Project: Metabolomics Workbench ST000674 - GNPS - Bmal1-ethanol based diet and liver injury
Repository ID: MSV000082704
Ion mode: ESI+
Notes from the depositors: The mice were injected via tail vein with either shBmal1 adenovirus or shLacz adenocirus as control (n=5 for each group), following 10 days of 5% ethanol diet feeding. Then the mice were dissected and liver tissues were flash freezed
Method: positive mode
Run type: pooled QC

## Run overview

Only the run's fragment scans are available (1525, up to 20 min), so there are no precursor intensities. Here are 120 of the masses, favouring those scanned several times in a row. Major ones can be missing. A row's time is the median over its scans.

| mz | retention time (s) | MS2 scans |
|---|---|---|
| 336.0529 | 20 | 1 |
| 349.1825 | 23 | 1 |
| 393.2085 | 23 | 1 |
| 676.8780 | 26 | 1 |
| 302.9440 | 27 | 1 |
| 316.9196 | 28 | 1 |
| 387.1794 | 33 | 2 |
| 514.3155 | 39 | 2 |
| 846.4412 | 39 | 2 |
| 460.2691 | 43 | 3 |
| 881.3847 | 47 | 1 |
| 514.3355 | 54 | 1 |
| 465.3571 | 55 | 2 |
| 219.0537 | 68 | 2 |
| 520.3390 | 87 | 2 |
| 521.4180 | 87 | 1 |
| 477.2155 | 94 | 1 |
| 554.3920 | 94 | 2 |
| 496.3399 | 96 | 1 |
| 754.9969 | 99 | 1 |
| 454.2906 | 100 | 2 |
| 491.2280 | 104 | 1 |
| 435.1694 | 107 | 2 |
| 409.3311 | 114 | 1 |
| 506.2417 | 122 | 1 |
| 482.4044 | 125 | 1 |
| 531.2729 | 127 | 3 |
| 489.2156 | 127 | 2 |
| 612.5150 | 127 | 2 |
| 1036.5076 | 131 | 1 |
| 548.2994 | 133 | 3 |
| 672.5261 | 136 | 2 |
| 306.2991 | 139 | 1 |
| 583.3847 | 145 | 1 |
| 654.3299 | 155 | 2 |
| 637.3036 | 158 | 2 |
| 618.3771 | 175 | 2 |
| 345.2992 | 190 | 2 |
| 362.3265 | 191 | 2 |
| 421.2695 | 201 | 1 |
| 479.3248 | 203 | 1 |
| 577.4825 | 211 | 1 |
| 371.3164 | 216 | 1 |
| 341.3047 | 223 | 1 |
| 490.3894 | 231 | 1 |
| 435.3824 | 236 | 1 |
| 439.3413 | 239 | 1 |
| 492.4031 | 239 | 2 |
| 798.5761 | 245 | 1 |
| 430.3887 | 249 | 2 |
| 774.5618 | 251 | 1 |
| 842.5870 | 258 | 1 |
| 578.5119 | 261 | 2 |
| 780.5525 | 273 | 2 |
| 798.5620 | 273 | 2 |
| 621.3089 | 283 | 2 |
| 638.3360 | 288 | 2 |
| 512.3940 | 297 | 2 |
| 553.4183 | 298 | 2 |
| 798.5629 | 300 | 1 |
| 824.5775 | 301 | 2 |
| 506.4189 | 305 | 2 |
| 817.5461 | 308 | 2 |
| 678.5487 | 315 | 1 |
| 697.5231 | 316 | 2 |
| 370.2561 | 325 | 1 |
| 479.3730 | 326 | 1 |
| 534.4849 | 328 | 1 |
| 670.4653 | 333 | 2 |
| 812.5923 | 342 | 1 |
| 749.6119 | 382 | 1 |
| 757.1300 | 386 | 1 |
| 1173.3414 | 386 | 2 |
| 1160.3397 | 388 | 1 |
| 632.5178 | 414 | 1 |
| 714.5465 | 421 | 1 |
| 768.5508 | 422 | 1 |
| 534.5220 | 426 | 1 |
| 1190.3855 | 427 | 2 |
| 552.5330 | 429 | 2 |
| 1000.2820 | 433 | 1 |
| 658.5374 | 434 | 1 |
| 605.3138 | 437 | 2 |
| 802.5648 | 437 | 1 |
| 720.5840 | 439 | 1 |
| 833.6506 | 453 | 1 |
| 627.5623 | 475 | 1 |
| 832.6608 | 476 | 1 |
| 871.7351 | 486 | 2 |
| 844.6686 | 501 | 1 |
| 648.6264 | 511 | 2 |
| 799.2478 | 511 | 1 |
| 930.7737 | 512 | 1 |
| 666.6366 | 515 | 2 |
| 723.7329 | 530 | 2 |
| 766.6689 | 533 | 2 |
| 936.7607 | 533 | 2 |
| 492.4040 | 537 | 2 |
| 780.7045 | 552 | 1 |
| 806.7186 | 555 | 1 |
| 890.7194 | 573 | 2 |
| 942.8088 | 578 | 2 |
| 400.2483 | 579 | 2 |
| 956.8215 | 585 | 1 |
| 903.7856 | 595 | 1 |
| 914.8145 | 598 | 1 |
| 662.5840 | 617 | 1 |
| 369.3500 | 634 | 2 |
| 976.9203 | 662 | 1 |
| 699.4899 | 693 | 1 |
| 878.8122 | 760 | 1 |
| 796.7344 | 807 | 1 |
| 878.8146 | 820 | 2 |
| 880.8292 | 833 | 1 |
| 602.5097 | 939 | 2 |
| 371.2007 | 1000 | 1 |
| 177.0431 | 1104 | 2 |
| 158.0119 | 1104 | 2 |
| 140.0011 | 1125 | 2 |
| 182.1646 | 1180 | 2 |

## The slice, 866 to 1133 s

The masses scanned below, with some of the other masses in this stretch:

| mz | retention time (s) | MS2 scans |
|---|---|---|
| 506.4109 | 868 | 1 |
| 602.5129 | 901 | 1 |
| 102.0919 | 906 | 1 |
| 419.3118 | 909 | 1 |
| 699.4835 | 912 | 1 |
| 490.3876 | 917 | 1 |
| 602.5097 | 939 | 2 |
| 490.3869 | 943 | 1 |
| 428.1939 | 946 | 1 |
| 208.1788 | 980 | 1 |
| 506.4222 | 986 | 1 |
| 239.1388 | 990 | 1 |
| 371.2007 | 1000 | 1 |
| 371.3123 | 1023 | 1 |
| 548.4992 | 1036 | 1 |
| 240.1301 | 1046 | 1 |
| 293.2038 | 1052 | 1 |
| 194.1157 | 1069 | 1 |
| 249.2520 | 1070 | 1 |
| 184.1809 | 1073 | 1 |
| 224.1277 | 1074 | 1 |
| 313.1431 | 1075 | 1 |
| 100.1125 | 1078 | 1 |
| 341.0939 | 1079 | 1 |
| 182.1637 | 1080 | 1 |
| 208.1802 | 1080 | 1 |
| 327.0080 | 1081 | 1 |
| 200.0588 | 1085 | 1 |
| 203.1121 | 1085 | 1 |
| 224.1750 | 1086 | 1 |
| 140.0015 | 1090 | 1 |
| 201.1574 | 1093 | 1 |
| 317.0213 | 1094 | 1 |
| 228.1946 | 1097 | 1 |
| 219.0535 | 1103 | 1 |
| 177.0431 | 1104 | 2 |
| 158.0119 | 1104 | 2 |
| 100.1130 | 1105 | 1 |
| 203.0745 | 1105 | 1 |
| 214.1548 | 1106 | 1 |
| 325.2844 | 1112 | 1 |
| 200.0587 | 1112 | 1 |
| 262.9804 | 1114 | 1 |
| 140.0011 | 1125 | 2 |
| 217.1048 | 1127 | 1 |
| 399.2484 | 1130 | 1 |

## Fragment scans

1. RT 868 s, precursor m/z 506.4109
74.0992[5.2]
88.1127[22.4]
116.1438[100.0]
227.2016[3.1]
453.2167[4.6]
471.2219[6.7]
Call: Low-mass fragments fit 116.1438 C7H18N+, 88.1127 C5H14N+. Candidate ion formulas, none certain: C31H57NO2P+ 0.08. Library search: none.

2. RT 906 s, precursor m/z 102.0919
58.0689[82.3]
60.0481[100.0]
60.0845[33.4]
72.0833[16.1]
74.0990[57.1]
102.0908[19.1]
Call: Ion formula probably C5H12NO+.

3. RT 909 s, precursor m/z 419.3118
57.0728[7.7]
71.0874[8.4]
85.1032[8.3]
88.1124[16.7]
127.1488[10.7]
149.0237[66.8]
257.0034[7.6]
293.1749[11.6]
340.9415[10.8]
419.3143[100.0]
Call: Ion formula probably C26H43O4+. Confidence 0.66. Class: Benzene and substituted derivatives.
Chance of each structure for C26H42O4 [M+H]+:
- Diisononyl phthalate, CC(C)CCCCCCOC(=O)c1ccccc1C(=O)OCCCCCCC(C)C 28%
- other 72%
Peak assignments:
- 127.1488 C9H19+
- 149.0237 C8H5O3+
- 293.1749 C17H25O4+ (C9H18 lost)
- 419.3143 C26H43O4+ precursor

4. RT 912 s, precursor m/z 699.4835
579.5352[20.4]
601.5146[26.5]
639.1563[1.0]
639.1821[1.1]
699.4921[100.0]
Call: Candidate ion formulas, none certain: C39H73O6P2+ 0.09. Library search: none.

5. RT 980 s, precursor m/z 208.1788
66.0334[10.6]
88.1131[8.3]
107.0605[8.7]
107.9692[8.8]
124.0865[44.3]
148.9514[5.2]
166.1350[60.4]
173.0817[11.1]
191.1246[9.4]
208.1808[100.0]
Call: Likely formula C12H21N3 ([M+H]+, ion C12H22N3+). Confidence 0.84.
Peak assignments:
- 66.0334 C4H4N+ (C8H18N2 lost)
- 88.1131 C5H14N+ (C7H8N2 lost)
- 107.0605 C6H7N2+ (C6H15N lost)
- 124.0865 C6H10N3+ (C6H12 lost)
- 166.1350 C9H16N3+ (C3H6 lost)
- 208.1808 C12H22N3+ precursor

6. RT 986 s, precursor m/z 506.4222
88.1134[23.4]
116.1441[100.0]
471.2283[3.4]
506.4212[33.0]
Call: Low-mass fragments fit 116.1441 C7H18N+. Candidate ion formulas, none certain: C31H56NO4+ 0.16. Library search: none.

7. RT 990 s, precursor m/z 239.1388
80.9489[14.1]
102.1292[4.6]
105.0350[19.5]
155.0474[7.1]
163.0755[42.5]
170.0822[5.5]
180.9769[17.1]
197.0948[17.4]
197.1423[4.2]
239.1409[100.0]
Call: Formula: undetermined. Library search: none.

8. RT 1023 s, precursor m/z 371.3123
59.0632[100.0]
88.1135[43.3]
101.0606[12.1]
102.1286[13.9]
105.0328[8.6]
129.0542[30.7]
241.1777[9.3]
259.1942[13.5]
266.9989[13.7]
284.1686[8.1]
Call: Low-mass fragments fit 102.1286 C6H16N+, 101.0606 C5H9O2+. Formula: undetermined. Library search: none.

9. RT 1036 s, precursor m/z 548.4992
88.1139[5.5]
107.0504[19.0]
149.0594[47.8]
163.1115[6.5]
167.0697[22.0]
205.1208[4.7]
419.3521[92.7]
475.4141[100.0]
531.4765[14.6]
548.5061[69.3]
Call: [M+NH4]+ of C35H62O3; probably Irganox 1076, CCCCCCCCCCCCCCCCCCOC(=O)CCc1cc(C(C)(C)C)c(O)c(C(C)(C)C)c1 or a near isomer. Confidence 0.87. Class: Fatty Acyls.
Chance of each structure for C35H62O3 [M+NH4]+:
- Irganox 1076, CCCCCCCCCCCCCCCCCCOC(=O)CCc1cc(C(C)(C)C)c(O)c(C(C)(C)C)c1 39%
- octadecyl 3-(2,3-ditert-butyl-4-hydroxyphenyl)propanoate, CCCCCCCCCCCCCCCCCCOC(=O)CCc1ccc(O)c(C(C)(C)C)c1C(C)(C)C 3%
- other 58%
Peak assignments:
- 149.0594 C9H9O2+
- 163.1115 C11H15O+
- 167.0697 C9H11O3+
- 419.3521 C27H47O3+ (C8H19N lost)
- 475.4141 C31H55O3+ (C4H11N lost)
- 531.4765 C35H63O3+ (NH3 lost)
- 548.5061 C35H66NO3+ precursor

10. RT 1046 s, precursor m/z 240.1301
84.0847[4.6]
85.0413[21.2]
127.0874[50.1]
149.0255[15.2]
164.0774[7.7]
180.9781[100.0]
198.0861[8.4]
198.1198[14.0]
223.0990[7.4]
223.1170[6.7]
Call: Mass differences fit C2H2O to 198.1198. Formula: undetermined. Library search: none.

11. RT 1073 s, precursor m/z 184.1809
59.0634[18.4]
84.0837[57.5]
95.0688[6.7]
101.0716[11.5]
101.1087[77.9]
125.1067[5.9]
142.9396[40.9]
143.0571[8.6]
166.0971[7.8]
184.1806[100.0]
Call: Ion formula probably C10H22N3+. Another ion of the same compound would help confirm this.

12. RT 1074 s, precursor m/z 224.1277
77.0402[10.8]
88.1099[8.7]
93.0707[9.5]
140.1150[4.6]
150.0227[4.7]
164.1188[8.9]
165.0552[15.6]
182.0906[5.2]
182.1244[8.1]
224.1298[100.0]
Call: Ion formula probably C12H18NO3+.

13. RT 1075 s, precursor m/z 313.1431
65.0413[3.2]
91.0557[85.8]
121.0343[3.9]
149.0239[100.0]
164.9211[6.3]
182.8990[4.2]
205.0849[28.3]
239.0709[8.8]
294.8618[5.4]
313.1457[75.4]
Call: [M+H]+ of C19H20O4; probably Benzyl butyl phthalate, CCCCOC(=O)c1ccccc1C(=O)OCc1ccccc1 or a near isomer. Confidence 0.79. Class: Benzene and substituted derivatives. A better scan would help confirm this.
Peak assignments:
- 149.0239 C8H5O3+ (C11H16O lost)
- 205.0849 C12H13O3+ (C7H8O lost)
- 239.0709 C15H11O3+ (C4H10O lost)
- 313.1457 C19H21O4+ precursor

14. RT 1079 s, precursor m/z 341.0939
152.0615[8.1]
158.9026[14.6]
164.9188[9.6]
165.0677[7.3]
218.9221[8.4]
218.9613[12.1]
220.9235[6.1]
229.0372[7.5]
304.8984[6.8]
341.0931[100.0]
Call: Ion formula probably C19H18O4P+.

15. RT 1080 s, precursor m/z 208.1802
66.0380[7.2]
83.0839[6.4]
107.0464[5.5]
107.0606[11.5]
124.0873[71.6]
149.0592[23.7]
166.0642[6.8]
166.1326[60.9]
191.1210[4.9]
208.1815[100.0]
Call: Ion formula probably C12H22N3+. The call may need more than this one scan.

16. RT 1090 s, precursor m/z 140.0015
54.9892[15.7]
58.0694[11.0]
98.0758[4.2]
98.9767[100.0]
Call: Reads as inorganic or metal-containing ion. Confidence 0.80.

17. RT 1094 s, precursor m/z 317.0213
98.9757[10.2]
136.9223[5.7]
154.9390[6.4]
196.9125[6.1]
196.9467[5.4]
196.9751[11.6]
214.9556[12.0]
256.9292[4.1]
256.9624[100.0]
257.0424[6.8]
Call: Reads as inorganic or metal-containing ion. Confidence 0.80.

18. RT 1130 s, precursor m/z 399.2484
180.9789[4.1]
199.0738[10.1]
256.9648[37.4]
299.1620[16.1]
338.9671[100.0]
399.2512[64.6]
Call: Ion formula probably C18H40O7P+. Much of the strong signal is not assigned to this ion.

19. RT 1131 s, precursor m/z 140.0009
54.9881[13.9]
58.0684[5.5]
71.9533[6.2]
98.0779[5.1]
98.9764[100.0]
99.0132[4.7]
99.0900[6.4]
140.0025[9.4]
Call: Reads as inorganic or metal-containing ion. Confidence 0.80.

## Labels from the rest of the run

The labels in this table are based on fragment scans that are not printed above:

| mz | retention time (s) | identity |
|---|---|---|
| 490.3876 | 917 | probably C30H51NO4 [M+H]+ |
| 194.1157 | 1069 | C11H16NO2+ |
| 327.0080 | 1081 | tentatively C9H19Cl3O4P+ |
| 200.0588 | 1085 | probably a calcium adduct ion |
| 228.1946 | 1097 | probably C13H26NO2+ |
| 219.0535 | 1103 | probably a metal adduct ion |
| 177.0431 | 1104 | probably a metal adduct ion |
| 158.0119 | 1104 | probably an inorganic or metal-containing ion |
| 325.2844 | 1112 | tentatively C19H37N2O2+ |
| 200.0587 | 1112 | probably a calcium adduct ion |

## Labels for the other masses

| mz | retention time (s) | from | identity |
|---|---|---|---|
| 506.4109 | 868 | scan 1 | unknown |
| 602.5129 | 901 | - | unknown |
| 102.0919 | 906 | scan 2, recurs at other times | tentatively C5H12NO+ (perhaps background, or a peak's tail) |
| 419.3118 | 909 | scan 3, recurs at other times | tentatively C26H43O4+ (perhaps background, or a peak's tail) |
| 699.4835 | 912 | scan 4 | unknown |
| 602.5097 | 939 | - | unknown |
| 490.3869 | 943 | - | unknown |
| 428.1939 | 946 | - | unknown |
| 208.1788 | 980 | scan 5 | probably C12H21N3 [M+H]+ |
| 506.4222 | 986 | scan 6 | unknown |
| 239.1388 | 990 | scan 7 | unknown |
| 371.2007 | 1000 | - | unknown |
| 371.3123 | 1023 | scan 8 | unknown |
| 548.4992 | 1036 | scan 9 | likely Irganox 1076 or an isomer, C35H62O3 [M+NH4]+, usually a lab contaminant |
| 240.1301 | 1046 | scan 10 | unknown |
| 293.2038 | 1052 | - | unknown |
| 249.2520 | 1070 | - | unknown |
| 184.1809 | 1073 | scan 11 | tentatively C10H22N3+ |
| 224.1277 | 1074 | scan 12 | tentatively C12H18NO3+ |
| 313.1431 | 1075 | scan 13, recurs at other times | likely Benzyl butyl phthalate or an isomer, C19H20O4 [M+H]+, usually a lab contaminant (perhaps background, or a peak's tail) |
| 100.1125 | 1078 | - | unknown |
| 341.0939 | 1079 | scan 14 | tentatively C19H18O4P+ |
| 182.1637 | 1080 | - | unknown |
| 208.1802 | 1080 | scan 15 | tentatively C12H22N3+ |
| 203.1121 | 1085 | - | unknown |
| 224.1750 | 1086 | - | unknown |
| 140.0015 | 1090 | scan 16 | probably an inorganic or metal-containing ion |
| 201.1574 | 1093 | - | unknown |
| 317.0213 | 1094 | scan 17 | probably an inorganic or metal-containing ion |
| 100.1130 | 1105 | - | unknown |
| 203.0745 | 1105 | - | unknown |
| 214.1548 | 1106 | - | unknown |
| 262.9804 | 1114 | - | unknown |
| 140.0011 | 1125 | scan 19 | probably an inorganic or metal-containing ion |
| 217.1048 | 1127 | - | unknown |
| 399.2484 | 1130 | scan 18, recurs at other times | tentatively C18H40O7P+ (the spectrum may be mixed) (perhaps background, or a peak's tail) |